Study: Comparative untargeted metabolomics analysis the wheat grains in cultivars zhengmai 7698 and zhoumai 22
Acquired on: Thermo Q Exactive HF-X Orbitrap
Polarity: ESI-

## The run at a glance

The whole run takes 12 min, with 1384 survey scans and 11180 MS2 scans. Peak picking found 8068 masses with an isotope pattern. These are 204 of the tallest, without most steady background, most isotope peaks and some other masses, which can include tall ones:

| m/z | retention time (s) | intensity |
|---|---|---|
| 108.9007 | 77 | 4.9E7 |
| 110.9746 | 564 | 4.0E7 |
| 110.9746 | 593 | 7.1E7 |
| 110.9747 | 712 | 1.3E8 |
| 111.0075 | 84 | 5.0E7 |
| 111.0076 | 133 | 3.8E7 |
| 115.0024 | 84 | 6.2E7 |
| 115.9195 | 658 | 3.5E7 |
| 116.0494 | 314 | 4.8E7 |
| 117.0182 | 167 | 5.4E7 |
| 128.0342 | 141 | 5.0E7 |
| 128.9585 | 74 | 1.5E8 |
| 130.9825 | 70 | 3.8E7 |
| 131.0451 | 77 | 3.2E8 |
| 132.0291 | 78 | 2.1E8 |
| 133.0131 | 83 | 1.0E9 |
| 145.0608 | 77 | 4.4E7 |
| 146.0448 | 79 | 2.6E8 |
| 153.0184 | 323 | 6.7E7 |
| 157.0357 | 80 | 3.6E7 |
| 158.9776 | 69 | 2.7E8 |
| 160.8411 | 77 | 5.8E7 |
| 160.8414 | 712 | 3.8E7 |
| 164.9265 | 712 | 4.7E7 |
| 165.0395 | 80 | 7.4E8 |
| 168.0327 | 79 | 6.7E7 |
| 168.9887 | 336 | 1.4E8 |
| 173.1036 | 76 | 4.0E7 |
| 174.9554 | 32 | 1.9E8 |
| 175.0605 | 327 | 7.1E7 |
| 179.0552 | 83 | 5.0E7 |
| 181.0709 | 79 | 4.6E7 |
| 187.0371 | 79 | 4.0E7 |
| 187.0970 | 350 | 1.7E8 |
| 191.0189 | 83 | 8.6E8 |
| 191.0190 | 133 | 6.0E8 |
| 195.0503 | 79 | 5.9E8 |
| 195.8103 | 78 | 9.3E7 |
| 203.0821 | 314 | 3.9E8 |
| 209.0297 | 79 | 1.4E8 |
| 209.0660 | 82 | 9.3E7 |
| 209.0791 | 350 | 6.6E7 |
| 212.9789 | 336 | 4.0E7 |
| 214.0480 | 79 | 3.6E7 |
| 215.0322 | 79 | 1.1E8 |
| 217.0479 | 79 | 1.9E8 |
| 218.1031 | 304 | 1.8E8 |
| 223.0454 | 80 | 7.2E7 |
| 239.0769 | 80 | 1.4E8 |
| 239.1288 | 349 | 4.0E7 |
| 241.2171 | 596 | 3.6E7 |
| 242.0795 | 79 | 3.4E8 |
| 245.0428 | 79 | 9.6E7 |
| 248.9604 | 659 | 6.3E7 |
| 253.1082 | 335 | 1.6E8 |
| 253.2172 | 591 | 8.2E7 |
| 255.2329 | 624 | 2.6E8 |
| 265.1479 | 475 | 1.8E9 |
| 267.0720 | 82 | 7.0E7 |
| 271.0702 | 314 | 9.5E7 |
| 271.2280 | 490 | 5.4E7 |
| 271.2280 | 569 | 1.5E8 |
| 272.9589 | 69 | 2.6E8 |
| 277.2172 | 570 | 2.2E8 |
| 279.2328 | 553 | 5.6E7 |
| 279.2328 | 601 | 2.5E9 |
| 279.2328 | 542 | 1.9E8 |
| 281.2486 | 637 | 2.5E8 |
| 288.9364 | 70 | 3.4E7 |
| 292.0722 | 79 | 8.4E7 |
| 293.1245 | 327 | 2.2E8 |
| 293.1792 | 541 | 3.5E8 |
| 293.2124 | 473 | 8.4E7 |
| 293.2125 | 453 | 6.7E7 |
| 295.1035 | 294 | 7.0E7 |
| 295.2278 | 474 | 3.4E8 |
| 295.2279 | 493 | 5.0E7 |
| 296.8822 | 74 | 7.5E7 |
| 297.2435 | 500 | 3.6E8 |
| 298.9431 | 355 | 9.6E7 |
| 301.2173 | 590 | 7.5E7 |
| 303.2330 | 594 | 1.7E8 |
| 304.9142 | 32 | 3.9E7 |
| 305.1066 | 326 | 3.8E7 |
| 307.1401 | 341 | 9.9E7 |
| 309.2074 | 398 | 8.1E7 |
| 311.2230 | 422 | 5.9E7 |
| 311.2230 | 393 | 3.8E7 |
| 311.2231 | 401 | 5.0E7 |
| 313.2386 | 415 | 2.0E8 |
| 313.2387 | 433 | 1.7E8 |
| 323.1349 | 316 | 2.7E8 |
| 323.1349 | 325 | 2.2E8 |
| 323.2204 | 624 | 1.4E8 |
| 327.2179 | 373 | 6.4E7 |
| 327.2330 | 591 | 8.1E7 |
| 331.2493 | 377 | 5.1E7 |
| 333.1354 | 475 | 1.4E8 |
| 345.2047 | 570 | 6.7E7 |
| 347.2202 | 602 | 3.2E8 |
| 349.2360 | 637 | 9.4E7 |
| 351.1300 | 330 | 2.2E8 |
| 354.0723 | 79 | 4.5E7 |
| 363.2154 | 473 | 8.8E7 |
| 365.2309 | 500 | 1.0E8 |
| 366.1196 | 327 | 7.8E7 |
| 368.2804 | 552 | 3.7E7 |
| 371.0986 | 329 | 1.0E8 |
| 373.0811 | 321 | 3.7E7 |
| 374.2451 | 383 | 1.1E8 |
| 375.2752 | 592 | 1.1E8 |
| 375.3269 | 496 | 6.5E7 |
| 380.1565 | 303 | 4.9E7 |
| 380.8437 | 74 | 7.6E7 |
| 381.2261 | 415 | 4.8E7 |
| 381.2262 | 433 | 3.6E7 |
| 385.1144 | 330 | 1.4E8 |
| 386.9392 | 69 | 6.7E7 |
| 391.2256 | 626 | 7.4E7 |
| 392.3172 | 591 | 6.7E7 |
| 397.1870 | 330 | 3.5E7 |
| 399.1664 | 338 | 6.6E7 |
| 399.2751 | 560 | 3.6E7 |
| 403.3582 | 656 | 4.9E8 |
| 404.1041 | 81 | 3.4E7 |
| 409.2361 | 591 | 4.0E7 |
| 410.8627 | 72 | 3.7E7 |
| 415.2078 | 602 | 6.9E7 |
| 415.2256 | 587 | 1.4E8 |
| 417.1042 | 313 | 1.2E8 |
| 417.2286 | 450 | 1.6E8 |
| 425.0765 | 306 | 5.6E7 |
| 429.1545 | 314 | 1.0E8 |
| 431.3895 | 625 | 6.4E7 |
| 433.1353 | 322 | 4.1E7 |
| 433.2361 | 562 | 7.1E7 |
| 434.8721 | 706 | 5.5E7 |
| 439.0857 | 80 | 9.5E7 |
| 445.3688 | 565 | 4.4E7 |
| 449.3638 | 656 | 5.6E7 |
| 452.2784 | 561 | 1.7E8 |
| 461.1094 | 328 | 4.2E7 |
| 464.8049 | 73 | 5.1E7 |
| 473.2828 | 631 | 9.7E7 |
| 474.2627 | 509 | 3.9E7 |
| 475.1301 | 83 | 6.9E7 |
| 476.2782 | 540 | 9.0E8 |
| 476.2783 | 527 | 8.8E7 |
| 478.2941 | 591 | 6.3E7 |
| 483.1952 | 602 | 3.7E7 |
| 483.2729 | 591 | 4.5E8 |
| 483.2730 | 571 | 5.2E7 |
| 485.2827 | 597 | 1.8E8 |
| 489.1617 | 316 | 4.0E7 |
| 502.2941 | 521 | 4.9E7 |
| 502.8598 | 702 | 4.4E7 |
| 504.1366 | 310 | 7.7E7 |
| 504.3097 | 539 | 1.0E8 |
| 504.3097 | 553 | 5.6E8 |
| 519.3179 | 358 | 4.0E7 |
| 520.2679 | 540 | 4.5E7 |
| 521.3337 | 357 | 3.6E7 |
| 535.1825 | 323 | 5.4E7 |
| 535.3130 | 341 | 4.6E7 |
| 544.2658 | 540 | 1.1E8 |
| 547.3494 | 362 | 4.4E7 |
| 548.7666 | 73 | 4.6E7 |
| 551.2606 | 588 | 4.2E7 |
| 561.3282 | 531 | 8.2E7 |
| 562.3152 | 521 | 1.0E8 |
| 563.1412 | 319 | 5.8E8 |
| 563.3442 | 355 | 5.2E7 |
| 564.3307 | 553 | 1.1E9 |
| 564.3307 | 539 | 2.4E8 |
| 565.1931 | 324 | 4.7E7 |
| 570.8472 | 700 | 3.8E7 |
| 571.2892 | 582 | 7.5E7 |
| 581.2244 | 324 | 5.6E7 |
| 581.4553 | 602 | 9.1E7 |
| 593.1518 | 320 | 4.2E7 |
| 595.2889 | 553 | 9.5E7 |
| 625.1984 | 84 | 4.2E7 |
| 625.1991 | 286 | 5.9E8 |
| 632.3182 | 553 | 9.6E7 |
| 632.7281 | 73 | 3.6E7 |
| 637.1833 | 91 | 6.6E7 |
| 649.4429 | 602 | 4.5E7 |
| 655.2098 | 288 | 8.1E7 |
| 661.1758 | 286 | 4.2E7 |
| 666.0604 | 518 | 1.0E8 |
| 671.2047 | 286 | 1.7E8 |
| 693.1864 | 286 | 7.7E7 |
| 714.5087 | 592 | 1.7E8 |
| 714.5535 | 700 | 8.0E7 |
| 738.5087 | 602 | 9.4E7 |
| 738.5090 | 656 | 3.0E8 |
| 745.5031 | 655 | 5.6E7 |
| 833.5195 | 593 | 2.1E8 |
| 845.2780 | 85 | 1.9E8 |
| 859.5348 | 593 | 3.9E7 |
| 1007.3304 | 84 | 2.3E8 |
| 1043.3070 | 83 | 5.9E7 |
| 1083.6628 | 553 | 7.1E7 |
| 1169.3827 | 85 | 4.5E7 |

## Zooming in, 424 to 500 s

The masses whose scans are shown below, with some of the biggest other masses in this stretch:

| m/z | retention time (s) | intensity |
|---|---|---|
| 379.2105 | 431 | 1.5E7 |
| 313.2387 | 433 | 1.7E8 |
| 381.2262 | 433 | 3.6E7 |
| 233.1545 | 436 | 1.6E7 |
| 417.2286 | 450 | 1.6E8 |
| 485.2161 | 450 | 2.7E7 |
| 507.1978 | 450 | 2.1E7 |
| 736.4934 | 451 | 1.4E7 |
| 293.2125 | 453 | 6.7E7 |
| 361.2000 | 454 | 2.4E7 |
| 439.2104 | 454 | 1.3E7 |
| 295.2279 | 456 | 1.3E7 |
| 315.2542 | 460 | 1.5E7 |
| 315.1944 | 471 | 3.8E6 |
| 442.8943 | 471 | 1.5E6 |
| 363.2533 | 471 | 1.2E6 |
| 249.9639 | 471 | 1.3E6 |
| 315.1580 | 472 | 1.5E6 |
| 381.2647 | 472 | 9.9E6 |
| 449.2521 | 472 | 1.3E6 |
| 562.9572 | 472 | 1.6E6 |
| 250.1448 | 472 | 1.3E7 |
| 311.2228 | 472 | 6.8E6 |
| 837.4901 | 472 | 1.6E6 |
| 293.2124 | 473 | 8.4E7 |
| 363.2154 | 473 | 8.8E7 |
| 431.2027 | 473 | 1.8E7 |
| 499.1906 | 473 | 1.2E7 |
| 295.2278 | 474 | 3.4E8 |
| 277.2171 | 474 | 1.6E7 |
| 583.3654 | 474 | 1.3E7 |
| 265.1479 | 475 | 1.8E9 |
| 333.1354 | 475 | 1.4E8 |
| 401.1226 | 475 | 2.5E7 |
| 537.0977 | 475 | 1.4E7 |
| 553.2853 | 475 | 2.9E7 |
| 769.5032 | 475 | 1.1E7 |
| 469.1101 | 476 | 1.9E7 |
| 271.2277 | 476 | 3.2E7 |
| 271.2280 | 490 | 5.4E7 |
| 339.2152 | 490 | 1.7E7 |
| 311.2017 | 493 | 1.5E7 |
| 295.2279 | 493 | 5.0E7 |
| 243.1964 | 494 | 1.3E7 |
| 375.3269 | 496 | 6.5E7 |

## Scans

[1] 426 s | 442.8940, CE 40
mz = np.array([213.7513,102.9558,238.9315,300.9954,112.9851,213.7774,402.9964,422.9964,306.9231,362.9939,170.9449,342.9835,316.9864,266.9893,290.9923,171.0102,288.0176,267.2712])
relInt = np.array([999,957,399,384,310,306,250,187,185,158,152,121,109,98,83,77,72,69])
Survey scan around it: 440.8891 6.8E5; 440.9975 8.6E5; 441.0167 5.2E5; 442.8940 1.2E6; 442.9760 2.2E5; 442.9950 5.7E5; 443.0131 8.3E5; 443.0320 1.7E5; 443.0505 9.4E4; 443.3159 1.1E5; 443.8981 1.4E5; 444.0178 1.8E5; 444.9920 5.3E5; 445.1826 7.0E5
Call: Likely inorganic or metal-containing ion. A better scan would help confirm this. The spectrum may be mixed.

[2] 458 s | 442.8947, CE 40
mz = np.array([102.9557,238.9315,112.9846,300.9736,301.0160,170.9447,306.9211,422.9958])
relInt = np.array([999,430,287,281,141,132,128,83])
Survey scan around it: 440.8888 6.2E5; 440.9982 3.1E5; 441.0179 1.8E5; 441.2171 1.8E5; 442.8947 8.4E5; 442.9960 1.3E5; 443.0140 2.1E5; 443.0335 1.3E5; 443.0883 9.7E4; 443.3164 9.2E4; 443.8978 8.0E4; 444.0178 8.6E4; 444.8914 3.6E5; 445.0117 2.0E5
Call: Likely inorganic or metal-containing ion.

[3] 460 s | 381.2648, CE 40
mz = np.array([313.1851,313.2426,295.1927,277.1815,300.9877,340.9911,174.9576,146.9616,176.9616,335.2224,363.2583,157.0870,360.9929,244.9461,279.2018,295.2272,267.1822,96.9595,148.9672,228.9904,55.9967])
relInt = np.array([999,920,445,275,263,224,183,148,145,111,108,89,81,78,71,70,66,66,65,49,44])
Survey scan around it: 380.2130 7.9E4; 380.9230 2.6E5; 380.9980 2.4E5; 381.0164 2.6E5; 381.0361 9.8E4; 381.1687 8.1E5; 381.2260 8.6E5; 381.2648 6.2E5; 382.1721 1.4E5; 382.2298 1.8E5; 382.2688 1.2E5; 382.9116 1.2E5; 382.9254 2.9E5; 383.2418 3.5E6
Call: Best ion formula, uncertain: C22H37O5-. A better scan would help confirm this. Some main peaks are unassigned, so the spectrum may be mixed. The spectrum may be mixed.

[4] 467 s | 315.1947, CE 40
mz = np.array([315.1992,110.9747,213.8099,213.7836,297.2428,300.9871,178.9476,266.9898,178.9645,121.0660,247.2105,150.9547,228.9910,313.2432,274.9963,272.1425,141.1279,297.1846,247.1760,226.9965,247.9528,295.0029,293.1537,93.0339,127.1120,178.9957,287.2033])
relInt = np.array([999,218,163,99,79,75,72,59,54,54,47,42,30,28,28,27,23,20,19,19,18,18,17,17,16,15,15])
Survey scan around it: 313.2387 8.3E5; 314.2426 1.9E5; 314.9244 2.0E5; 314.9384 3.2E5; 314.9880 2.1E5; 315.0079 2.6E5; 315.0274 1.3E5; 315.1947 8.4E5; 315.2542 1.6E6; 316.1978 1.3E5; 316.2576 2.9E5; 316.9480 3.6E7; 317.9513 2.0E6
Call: No confident formula. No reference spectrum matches. The spectrum may be mixed.

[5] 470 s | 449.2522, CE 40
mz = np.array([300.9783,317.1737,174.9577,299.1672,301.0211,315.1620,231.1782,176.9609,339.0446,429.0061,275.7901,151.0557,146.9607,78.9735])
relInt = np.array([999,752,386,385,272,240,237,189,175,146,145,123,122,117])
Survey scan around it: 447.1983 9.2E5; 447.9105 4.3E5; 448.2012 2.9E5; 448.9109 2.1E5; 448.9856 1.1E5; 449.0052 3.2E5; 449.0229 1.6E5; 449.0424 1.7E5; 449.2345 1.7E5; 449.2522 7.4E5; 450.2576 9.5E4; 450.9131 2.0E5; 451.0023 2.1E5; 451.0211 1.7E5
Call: Best ion formula, uncertain: C23H38NaO7-. Another ion of the same compound would help confirm this. Some main peaks are unassigned, so the spectrum may be mixed. The spectrum may be mixed.

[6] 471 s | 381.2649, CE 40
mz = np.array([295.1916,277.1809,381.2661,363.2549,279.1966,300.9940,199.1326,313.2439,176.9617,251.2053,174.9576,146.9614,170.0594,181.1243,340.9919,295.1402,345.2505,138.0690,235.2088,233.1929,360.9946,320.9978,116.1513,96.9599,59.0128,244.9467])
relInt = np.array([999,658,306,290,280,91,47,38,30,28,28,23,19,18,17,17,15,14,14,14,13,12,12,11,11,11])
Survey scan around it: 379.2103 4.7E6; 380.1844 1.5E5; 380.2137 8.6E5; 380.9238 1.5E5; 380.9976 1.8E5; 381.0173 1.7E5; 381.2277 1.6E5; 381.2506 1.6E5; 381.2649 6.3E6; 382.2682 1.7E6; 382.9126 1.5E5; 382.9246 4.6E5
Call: Composition C22H37O5-; not identified further. A better scan would help confirm this.

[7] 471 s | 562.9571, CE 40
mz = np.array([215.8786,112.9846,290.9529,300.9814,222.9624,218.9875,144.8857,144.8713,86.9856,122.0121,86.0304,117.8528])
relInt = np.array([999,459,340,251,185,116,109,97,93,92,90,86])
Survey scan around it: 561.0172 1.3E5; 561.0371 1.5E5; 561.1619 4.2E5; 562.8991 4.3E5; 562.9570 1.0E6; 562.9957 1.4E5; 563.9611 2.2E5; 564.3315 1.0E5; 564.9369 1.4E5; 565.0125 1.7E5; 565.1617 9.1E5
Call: Likely inorganic or metal-containing ion.

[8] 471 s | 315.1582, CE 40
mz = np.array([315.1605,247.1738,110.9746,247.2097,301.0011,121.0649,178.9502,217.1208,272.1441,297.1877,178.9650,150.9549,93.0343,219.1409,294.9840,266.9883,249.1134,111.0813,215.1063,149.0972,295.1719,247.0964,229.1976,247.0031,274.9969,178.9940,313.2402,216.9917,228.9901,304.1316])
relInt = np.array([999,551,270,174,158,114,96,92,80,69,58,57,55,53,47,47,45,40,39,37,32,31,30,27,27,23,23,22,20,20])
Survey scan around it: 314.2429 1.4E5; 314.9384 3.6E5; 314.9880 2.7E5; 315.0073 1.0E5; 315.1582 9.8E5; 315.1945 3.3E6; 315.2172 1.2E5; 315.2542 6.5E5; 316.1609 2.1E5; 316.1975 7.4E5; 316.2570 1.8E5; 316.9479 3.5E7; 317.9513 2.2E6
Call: No confident formula. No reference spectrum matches. The spectrum may be mixed.

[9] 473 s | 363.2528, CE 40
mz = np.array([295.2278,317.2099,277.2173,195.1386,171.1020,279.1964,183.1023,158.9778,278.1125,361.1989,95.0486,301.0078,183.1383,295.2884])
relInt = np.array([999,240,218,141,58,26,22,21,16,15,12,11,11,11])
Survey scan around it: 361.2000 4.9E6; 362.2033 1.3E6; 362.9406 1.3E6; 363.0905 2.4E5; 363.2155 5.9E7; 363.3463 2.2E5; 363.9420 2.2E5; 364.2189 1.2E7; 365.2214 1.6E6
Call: No confident formula. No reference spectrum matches. The spectrum may be mixed.

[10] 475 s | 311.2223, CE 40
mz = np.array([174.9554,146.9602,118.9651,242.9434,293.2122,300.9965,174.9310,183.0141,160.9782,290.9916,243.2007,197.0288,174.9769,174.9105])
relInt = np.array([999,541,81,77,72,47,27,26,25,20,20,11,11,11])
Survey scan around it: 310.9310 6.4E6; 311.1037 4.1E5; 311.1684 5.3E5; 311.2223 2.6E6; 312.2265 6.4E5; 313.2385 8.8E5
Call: Best ion formula, uncertain: C18H31O4-. This spectrum alone may not be enough to confirm it. Some main peaks are unassigned, so the spectrum may be mixed. The spectrum may be mixed.

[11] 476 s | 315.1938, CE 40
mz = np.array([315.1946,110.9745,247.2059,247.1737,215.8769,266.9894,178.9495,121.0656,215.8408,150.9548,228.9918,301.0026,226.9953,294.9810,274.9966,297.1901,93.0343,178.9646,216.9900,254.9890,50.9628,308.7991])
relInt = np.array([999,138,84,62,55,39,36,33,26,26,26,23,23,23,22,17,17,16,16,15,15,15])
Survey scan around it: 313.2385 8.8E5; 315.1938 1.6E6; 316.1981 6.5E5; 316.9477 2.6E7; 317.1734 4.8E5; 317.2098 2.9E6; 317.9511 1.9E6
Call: No confident formula. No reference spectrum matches.

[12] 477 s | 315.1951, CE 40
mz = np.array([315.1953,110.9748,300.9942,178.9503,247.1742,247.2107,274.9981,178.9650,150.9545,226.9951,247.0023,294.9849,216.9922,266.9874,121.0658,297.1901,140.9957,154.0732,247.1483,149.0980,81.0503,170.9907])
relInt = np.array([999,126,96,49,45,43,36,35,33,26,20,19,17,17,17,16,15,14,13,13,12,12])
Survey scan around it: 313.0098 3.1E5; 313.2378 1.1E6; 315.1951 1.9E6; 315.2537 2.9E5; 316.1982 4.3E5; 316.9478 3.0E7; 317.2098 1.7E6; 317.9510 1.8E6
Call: Best ion formula, uncertain: C20H27O3-. A better scan would help confirm this.

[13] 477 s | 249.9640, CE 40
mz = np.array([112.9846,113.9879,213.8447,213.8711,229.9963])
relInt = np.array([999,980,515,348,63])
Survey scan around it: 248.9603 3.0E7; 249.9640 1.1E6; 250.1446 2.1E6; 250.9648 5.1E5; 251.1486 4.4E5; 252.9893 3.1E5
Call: Likely inorganic or metal-containing ion. The spectrum may be mixed.

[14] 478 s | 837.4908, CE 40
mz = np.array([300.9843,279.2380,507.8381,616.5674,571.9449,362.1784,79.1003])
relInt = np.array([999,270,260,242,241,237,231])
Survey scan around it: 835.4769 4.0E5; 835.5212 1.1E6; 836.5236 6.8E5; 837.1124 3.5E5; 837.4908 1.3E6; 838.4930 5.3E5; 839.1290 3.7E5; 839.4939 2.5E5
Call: Best ion formula, uncertain: C43H75NaO12P-. Another ion of the same compound would help confirm this. Some main peaks are unassigned, so the spectrum may be mixed.

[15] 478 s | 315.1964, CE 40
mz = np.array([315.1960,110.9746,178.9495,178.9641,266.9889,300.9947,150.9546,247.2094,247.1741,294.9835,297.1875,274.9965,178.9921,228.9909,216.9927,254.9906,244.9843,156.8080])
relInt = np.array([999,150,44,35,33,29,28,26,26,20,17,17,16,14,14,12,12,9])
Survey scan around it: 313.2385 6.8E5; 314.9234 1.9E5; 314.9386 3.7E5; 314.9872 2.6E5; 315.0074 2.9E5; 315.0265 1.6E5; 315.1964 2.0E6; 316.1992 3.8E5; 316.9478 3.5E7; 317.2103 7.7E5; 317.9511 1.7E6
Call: Best ion formula, uncertain: C20H27O3-. A better scan would help confirm this.

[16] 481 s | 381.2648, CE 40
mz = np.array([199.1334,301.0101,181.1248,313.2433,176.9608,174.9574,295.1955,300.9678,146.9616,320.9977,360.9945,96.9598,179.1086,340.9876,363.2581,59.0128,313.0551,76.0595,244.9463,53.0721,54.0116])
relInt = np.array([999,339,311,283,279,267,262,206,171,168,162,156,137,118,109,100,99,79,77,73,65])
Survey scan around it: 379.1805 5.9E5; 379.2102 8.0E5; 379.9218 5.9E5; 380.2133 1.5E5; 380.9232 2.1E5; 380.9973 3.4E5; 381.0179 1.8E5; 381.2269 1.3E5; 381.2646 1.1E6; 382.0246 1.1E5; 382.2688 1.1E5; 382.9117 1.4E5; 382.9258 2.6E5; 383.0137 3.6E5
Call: Composition C22H37O5-; not identified further.

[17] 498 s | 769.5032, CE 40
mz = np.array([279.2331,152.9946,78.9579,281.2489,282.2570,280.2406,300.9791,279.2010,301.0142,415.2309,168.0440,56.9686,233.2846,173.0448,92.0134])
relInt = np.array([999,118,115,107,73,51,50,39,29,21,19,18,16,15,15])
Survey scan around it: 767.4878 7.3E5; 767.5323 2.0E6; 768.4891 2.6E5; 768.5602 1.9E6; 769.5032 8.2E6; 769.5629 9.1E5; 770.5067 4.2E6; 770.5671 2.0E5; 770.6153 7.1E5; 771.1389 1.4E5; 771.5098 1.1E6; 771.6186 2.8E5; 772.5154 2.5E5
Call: Fragments are those of a phosphatidylglycerol (or its isomer BMP). Mass fits PG 18:2_18:2, C42H75O10P, as [M-H]-. Double-bond positions are not determined.
Peaks: 78.9579 = O3P-; 152.9946 = C3H6O5P-

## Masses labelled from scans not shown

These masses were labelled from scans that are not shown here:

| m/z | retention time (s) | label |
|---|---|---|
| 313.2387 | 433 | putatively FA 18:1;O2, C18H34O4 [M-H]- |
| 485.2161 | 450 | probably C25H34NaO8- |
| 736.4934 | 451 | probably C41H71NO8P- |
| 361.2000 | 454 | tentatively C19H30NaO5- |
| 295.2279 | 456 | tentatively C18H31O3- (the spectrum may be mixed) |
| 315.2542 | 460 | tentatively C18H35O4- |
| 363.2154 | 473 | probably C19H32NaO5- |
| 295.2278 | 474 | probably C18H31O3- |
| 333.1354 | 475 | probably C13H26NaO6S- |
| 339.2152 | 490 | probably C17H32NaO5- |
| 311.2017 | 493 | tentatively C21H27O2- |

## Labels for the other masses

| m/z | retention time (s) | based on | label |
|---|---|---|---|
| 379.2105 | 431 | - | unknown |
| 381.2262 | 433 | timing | probably [M-H+HCOONa]- of the molecule that gives 313.2387 (putatively FA 18:1;O2) |
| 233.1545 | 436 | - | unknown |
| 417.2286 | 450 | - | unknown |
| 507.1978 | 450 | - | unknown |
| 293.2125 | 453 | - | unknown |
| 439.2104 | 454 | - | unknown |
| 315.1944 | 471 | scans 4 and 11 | unknown |
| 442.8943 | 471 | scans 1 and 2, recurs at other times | probably an inorganic or metal-containing ion (perhaps background, or a peak's tail) |
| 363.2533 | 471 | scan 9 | unknown |
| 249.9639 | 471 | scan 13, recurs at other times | probably an inorganic or metal-containing ion (perhaps background, or a peak's tail) |
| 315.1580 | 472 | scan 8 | unknown |
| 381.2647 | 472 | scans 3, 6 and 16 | tentatively C22H37O5- (the spectrum may be mixed) |
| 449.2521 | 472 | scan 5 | tentatively C23H38NaO7- (the spectrum may be mixed) |
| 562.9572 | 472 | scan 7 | probably an inorganic or metal-containing ion |
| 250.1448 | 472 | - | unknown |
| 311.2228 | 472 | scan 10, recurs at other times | tentatively C18H31O4- (the spectrum may be mixed) (perhaps background, or a peak's tail) |
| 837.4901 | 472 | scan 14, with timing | probably [M-H+HCOONa]- of the molecule that gives 769.5032 (PG 18:2_18:2 or its isomer BMP) |
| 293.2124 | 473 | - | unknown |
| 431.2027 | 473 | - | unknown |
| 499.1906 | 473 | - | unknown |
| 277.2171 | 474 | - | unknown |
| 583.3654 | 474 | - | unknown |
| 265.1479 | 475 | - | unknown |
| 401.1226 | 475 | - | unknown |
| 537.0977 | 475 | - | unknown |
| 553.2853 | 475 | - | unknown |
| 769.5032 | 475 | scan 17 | PG 18:2_18:2 or its isomer BMP, C42H75O10P [M-H]- |
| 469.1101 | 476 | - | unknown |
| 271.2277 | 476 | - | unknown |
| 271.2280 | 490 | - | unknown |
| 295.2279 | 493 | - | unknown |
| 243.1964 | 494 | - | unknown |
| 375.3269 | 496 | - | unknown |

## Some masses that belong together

- At 433 s, 2 masses probably come from one molecule, putatively FA 18:1;O2 (C18H34O4): 313.2387 [M-H]- and 381.2262 [M-H+HCOONa]-.
- At 475 s, 2 masses probably come from one molecule, PG 18:2_18:2 or its isomer BMP (C42H75O10P): 769.5032 [M-H]- and 837.4901 [M-H+HCOONa]-.